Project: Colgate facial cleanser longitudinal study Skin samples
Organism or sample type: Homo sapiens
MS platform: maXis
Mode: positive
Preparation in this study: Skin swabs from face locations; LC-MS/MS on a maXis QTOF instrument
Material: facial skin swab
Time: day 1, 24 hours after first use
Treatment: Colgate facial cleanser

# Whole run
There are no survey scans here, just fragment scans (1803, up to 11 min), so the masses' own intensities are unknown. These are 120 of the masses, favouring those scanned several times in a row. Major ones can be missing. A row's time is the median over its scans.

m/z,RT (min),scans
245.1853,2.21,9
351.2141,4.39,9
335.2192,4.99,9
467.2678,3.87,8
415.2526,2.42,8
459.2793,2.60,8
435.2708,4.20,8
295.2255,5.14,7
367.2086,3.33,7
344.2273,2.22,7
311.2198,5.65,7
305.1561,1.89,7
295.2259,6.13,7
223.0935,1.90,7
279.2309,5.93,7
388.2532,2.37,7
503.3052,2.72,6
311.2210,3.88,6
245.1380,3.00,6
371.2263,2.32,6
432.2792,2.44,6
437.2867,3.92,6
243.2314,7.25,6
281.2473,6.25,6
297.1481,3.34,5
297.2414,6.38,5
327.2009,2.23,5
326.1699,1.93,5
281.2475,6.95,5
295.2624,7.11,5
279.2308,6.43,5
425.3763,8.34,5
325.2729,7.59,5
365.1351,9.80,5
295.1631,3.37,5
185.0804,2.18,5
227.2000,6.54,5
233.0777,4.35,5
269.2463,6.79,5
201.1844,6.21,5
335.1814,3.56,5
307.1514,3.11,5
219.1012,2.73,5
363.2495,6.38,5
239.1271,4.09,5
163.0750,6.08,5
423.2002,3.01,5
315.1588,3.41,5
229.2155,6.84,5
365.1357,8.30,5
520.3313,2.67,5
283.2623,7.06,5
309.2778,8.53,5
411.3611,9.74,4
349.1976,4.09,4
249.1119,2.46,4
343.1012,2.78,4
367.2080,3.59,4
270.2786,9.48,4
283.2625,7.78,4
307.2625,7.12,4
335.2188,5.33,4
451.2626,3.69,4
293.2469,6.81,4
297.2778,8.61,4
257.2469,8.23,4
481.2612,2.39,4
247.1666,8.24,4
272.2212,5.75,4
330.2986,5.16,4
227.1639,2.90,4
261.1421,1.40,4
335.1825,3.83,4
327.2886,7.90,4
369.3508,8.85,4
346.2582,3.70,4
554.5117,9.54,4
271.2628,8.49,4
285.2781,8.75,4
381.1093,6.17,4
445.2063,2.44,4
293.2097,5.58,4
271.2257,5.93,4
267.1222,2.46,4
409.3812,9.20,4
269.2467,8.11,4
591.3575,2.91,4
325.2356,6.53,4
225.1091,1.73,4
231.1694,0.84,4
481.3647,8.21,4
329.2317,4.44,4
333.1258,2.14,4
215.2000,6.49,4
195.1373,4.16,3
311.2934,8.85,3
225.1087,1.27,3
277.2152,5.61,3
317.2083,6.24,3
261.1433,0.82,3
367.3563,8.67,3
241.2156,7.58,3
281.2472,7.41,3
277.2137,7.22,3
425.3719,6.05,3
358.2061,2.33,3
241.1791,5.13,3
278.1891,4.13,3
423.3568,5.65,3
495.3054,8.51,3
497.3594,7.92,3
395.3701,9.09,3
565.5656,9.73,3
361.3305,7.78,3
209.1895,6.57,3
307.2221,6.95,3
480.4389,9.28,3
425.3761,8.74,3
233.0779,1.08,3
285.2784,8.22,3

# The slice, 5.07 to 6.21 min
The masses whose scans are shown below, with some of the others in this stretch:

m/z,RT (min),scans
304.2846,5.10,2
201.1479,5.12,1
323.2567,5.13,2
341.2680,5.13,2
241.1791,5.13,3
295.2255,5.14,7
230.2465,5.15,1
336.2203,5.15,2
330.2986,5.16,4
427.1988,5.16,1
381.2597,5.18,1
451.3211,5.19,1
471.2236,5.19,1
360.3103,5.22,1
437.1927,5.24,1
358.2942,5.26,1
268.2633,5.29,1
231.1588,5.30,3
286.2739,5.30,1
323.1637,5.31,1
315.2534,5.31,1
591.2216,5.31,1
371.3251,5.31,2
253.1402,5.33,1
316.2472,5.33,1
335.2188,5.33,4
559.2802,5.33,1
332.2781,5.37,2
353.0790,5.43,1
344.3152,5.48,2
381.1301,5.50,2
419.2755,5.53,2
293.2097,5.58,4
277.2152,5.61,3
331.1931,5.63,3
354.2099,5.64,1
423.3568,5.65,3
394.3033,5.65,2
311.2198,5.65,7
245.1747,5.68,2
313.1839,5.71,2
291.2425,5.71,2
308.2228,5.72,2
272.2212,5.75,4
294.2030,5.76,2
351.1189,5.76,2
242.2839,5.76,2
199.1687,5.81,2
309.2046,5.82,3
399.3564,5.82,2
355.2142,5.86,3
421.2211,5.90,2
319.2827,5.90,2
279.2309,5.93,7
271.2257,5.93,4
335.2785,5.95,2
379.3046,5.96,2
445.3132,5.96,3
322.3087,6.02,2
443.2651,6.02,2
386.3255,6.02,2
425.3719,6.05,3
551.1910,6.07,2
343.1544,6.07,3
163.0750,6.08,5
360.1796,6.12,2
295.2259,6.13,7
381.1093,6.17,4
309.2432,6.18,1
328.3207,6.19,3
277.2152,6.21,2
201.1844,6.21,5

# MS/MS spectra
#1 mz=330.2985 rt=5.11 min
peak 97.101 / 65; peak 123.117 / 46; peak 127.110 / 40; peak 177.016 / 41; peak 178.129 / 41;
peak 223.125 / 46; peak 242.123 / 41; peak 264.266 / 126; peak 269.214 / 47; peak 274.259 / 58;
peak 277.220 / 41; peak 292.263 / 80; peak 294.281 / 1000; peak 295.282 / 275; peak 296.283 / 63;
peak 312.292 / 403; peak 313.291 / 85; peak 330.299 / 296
The ion is C19H40NO3+. A better scan would help confirm this.
Fragment ions:
  330.299: precursor
  294.281: C19H36NO+ (2 H2O lost)
  264.266: C18H34N+
  127.110: C8H15O+
  123.117: C9H15+
  97.101: C7H13+

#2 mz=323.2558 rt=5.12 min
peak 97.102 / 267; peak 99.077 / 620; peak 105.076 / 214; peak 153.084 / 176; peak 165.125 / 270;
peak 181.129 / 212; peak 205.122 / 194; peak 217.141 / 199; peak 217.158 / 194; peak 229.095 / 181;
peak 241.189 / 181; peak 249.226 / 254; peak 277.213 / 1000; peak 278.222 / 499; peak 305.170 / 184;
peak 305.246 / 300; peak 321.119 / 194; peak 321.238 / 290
Losses from the precursor: H2O to 305.246, C2H6O to 277.213. Low-mass fragments fit 97.102 C7H13+.

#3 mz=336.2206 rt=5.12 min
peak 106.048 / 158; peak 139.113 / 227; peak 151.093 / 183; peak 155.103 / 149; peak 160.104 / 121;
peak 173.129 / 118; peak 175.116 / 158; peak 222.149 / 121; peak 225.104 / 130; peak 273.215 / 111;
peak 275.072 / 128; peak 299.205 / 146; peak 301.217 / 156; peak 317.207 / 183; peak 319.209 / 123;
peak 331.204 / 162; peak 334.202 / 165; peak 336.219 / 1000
Tentative composition C16H34NO4S+. Another ion of the same compound would help confirm this.

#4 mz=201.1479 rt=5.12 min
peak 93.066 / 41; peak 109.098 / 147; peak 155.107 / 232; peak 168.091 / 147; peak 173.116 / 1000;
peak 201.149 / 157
C11H21O3+; most likely C11H20O3 as [M+H]+. No structure assigned.
Fragment ions:
  201.149: precursor
  173.116: C9H17O3+ (C2H4 lost)
  155.107: C9H15O2+ (C2H6O lost)

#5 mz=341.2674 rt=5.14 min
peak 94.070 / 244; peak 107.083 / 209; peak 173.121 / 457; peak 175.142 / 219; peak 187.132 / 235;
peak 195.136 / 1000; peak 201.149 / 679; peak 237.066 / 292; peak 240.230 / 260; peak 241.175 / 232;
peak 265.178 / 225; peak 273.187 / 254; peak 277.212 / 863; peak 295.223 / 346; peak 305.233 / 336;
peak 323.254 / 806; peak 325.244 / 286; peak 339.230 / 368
The ion is C20H37O4+. A better scan would help confirm this. Some main peaks are unassigned, so the spectrum may be mixed.

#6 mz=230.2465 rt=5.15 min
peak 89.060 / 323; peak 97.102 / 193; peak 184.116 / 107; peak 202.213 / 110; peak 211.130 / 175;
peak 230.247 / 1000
Tentative composition C14H32NO+.

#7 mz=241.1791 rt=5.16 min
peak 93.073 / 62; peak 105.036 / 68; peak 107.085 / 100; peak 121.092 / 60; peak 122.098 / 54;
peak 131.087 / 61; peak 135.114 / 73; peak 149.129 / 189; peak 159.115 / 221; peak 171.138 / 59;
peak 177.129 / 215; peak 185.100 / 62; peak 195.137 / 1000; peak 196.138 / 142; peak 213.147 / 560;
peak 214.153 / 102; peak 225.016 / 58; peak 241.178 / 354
The ion is C14H25O3+. A better scan would help confirm this.
Fragment ions:
  241.178: precursor
  213.147: C12H21O3+ (C2H4 lost)
  195.137: C12H19O2+ (C2H6O lost)
  171.138: C10H19O2+ (C4H6O lost)
  107.085: C8H11+

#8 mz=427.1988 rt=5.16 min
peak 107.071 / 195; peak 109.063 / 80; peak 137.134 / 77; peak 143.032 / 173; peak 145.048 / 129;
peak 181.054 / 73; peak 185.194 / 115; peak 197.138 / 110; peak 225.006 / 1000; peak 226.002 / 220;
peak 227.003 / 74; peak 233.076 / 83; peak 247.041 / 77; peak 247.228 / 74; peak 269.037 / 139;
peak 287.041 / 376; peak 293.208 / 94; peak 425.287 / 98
C18H35O9S+; most likely C18H34O9S as [M+H]+. No structure assigned. A better scan would help confirm this.
Candidates for C18H34O9S [M+H]+, with the chance of each:
  CCCCCCCCCCOCCOCCOC(=O)CC(C(=O)O)S(=O)(=O)O (in silico) (0.08)
  CCCCCCCCCCOCCOCCOC(=O)C(CC(=O)O)S(=O)(=O)O (in silico) (0.08)
  not listed (0.84)
Fragment ions:
  287.041: C8H15O9S+
  247.228: C14H31O3+
  225.006: C6H9O7S+
  181.054: C6H13O4S+
  143.032: C6H7O4+
  137.134: C10H17+
  107.071: C4H11O3+

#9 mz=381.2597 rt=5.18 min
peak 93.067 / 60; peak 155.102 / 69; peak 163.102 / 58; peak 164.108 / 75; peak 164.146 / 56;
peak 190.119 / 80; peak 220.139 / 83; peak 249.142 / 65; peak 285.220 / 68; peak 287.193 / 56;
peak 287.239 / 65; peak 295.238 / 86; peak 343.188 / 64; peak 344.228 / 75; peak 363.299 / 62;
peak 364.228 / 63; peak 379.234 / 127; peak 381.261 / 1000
Tentative composition C22H37O5+. A better scan would help confirm this.

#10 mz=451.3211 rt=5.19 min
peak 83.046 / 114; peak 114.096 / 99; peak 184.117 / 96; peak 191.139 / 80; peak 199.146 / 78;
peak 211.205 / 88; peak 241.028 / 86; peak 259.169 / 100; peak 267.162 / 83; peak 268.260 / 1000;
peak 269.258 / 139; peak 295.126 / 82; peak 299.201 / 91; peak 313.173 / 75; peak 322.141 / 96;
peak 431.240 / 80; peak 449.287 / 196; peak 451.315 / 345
Tentative composition C22H47N2O5S+. A better scan would help confirm this.

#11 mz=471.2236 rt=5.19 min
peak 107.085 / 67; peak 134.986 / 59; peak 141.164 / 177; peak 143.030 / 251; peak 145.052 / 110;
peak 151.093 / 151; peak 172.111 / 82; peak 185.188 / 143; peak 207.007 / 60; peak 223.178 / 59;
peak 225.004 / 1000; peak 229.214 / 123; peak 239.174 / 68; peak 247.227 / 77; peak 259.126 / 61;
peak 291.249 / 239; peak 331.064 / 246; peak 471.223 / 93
Tentative composition C20H39O10S+. A better scan would help confirm this.

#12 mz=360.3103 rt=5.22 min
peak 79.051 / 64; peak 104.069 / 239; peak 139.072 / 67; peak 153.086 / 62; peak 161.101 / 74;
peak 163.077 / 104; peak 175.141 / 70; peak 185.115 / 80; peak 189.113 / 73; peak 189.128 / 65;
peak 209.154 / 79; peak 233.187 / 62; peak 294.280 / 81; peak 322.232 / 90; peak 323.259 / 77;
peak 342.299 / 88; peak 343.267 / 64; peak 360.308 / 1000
Tentative composition C20H42NO4+.

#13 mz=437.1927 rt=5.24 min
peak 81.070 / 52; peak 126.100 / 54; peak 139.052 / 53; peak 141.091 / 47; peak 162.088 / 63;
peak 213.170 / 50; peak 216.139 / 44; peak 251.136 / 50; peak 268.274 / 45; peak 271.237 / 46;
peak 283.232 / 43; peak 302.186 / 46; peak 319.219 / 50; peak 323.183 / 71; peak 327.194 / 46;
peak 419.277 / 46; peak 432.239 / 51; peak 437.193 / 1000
Tentative composition C24H30NaO6+. A better scan would help confirm this.

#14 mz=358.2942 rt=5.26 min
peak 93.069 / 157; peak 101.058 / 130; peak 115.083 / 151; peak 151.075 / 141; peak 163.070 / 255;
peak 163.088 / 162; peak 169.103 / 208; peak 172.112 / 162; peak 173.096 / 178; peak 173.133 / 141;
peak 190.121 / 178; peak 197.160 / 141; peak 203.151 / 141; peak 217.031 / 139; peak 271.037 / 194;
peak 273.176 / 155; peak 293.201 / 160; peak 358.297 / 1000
Tentative composition C20H40NO4+. A better scan would help confirm this.

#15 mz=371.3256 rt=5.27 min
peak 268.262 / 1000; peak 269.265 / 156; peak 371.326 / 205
Tentative composition C21H43N2O3+.
Fragment ions:
  371.326: precursor
  268.262: C17H34NO+

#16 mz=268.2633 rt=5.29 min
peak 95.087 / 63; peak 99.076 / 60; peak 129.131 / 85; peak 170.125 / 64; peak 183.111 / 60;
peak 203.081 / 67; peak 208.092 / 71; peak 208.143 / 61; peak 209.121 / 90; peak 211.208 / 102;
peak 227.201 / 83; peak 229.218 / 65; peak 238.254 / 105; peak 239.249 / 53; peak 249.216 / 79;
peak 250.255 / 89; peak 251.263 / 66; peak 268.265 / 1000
C17H34NO+; most likely C17H33NO as [M+H]+. No structure assigned.

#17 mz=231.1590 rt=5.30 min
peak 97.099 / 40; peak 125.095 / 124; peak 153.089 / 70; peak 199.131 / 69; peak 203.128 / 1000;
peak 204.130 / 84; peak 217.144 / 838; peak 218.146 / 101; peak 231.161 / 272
[M+H]+ of C12H22O4; best candidate, uncertain: 9-O-ethyl 1-O-methyl nonanedioate, CCOC(=O)CCCCCCCC(=O)OC.
Candidates for C12H22O4 [M+H]+, with the chance of each:
  9-O-ethyl 1-O-methyl nonanedioate, CCOC(=O)CCCCCCCC(=O)OC (0.64)
  not listed (0.36)
Fragment ions:
  231.161: precursor
  217.144: C11H21O4+ (CH2 lost)
  203.128: C10H19O4+ (C2H4 lost)
  199.131: C11H19O3+ (CH4O lost)
  125.095: C8H13O+

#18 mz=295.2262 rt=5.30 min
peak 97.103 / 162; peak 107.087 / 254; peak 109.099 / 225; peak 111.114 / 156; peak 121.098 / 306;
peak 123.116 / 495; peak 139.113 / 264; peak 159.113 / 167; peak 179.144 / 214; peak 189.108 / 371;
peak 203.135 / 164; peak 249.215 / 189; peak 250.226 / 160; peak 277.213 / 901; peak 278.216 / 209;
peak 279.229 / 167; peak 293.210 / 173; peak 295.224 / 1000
The ion is C18H31O3+.

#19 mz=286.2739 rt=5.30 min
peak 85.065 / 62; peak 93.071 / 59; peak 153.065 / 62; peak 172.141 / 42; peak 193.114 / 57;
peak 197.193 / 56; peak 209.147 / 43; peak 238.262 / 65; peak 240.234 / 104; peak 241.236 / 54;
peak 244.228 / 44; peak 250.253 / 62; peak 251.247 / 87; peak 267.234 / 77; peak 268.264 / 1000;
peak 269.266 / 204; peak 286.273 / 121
C17H36NO2+; most likely C17H35NO2 as [M+H]+. No structure assigned.
Fragment ions:
  286.273: precursor
  268.264: C17H34NO+ (H2O lost)
  250.253: C17H32N+ (2 H2O lost)
  244.228: C14H30NO2+ (C3H6 lost)
  93.071: C7H9+
  85.065: C5H9O+

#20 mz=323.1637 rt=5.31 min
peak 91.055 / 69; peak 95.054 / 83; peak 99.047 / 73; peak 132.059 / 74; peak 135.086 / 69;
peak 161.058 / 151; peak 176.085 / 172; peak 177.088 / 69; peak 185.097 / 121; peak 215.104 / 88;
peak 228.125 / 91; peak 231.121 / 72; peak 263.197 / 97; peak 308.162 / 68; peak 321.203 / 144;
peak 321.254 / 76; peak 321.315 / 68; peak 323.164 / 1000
Tentative composition C16H28NaO3S+. Another ion of the same compound would help confirm this.

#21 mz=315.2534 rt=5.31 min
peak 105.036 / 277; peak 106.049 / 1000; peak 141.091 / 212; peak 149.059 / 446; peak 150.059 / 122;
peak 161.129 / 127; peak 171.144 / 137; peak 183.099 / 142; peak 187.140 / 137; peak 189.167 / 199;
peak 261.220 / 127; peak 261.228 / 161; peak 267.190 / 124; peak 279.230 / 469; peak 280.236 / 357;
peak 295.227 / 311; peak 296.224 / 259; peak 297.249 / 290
The ion is C18H35O4+. A better scan would help confirm this. Some main peaks are unassigned, so the spectrum may be mixed.

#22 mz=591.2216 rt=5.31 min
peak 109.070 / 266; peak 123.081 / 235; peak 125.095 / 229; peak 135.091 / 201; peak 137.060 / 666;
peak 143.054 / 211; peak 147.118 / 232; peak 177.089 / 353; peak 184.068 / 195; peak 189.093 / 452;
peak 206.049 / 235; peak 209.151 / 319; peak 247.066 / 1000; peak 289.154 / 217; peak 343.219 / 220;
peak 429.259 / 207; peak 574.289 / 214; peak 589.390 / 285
Low-mass fragments fit 147.118 C11H15+, 123.081 C8H11O+.

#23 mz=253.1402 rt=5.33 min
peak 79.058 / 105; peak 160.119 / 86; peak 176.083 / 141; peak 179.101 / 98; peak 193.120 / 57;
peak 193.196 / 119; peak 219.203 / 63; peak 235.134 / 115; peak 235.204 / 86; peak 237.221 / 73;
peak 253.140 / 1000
Comes out with scan 17, and the two masses fit one molecule, C12H22O4, as [M+H]+ there and [M+Na]+ here. The ion is then C12H22NaO4+.

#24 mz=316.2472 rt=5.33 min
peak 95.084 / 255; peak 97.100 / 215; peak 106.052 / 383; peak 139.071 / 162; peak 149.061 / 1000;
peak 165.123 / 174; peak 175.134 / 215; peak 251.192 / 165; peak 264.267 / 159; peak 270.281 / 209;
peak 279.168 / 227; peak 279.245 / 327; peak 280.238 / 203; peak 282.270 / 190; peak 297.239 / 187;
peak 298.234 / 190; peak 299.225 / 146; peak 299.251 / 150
Low-mass fragments fit 97.100 C7H13+.

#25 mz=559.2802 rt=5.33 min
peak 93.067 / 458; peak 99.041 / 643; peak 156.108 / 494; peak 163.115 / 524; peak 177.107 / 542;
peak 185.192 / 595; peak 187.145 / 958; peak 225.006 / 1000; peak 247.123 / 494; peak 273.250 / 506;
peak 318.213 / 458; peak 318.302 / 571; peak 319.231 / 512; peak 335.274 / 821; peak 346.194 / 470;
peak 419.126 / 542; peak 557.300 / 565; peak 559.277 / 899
Tentative composition C24H47O12S+. A better scan would help confirm this.

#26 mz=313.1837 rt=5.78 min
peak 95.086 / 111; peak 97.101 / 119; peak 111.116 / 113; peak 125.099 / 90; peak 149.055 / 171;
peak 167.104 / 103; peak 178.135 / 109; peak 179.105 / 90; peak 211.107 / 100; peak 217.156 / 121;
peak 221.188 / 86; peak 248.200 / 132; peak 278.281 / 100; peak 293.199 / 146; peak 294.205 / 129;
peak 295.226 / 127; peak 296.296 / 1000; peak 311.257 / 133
Low-mass fragments fit 111.116 C8H15+, 97.101 C7H13+, 95.086 C7H11+.

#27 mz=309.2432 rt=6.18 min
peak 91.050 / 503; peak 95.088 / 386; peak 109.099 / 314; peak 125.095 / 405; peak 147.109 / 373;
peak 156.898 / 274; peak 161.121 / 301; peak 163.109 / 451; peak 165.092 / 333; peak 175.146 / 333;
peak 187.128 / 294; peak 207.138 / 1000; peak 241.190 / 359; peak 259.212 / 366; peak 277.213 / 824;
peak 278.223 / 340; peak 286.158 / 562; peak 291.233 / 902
Losses from the precursor: H2O to 291.233. Low-mass fragments fit 165.092 C10H13O2+.

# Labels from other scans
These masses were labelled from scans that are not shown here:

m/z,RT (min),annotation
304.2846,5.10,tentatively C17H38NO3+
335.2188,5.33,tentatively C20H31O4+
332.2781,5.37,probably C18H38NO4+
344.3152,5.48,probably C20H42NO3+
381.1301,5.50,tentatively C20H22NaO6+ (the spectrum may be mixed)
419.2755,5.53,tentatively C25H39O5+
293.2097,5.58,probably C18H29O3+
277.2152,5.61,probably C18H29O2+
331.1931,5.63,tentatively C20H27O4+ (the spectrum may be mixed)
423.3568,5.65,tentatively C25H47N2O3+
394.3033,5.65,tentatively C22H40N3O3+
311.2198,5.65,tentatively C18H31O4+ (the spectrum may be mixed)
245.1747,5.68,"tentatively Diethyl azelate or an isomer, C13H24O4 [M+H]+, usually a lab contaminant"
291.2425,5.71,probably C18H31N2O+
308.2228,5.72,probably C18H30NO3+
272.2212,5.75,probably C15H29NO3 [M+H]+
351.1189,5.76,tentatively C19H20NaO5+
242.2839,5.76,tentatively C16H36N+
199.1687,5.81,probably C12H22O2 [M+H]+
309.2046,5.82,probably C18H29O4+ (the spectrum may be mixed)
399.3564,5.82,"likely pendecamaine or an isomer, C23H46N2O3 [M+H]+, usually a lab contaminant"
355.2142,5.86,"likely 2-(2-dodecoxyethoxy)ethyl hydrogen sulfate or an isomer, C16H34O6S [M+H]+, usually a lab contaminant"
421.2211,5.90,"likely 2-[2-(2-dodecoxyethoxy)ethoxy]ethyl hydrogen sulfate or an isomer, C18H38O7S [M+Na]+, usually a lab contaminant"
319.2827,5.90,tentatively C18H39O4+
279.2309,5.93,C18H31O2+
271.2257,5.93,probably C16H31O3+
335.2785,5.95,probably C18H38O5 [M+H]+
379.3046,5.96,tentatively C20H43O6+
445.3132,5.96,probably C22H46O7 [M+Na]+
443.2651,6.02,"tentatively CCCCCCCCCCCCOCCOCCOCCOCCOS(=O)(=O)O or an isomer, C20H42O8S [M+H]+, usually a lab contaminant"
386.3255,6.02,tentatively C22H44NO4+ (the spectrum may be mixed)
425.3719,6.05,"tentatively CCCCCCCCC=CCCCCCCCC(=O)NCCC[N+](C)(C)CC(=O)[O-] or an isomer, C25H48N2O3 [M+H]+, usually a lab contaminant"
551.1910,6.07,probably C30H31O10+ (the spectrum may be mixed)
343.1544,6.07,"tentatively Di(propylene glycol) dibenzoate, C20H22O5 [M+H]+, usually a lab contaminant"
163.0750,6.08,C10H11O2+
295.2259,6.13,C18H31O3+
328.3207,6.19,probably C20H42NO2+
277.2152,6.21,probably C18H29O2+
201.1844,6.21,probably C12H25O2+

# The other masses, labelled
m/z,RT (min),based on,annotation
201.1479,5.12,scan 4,probably C11H20O3 [M+H]+
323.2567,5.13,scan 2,no label
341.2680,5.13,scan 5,probably C20H37O4+ (the spectrum may be mixed)
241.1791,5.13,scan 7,probably C14H25O3+
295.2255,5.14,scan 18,probably C18H31O3+
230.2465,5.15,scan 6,tentatively C14H32NO+
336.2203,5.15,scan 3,tentatively C16H34NO4S+
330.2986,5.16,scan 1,probably C19H40NO3+
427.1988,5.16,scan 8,probably C18H34O9S [M+H]+
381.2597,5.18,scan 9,tentatively C22H37O5+
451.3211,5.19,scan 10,tentatively C22H47N2O5S+
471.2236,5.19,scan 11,tentatively C20H39O10S+
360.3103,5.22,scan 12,tentatively C20H42NO4+
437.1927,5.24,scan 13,tentatively C24H30NaO6+
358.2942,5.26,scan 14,tentatively C20H40NO4+
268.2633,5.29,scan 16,probably C17H33NO [M+H]+
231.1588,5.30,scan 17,"tentatively 9-O-ethyl 1-O-methyl nonanedioate, C12H22O4 [M+H]+"
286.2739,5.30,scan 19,probably C17H35NO2 [M+H]+
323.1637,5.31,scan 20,tentatively C16H28NaO3S+
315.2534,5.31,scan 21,probably C18H35O4+ (the spectrum may be mixed)
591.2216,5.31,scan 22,no label
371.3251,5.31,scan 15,tentatively C21H43N2O3+
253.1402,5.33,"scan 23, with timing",probably [M+Na]+ of the molecule that gives 231.1588 (tentatively 9-O-ethyl 1-O-methyl nonanedioate)
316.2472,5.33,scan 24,no label
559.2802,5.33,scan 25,tentatively C24H47O12S+
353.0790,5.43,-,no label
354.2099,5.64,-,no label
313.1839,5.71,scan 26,no label
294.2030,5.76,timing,probably [M+Na]+ of the molecule that gives 272.2212 (C15H29NO3)
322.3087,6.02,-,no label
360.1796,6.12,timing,"probably [M+NH4]+ of the molecule that gives 343.1544 (tentatively Di(propylene glycol) dibenzoate), usually a lab contaminant"
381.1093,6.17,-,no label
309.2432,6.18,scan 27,no label

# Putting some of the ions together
- At 5.30 min, 2 masses probably come from one molecule, tentatively 9-O-ethyl 1-O-methyl nonanedioate (C12H22O4): 231.1588 [M+H]+ and 253.1402 [M+Na]+.
- At 5.75 min, 2 masses probably come from one molecule, C15H29NO3: 272.2212 [M+H]+ and 294.2030 [M+Na]+.
- At 6.07 min, 2 masses probably come from one molecule, tentatively Di(propylene glycol) dibenzoate (C20H22O5), usually a lab contaminant: 343.1544 [M+H]+ and 360.1796 [M+NH4]+.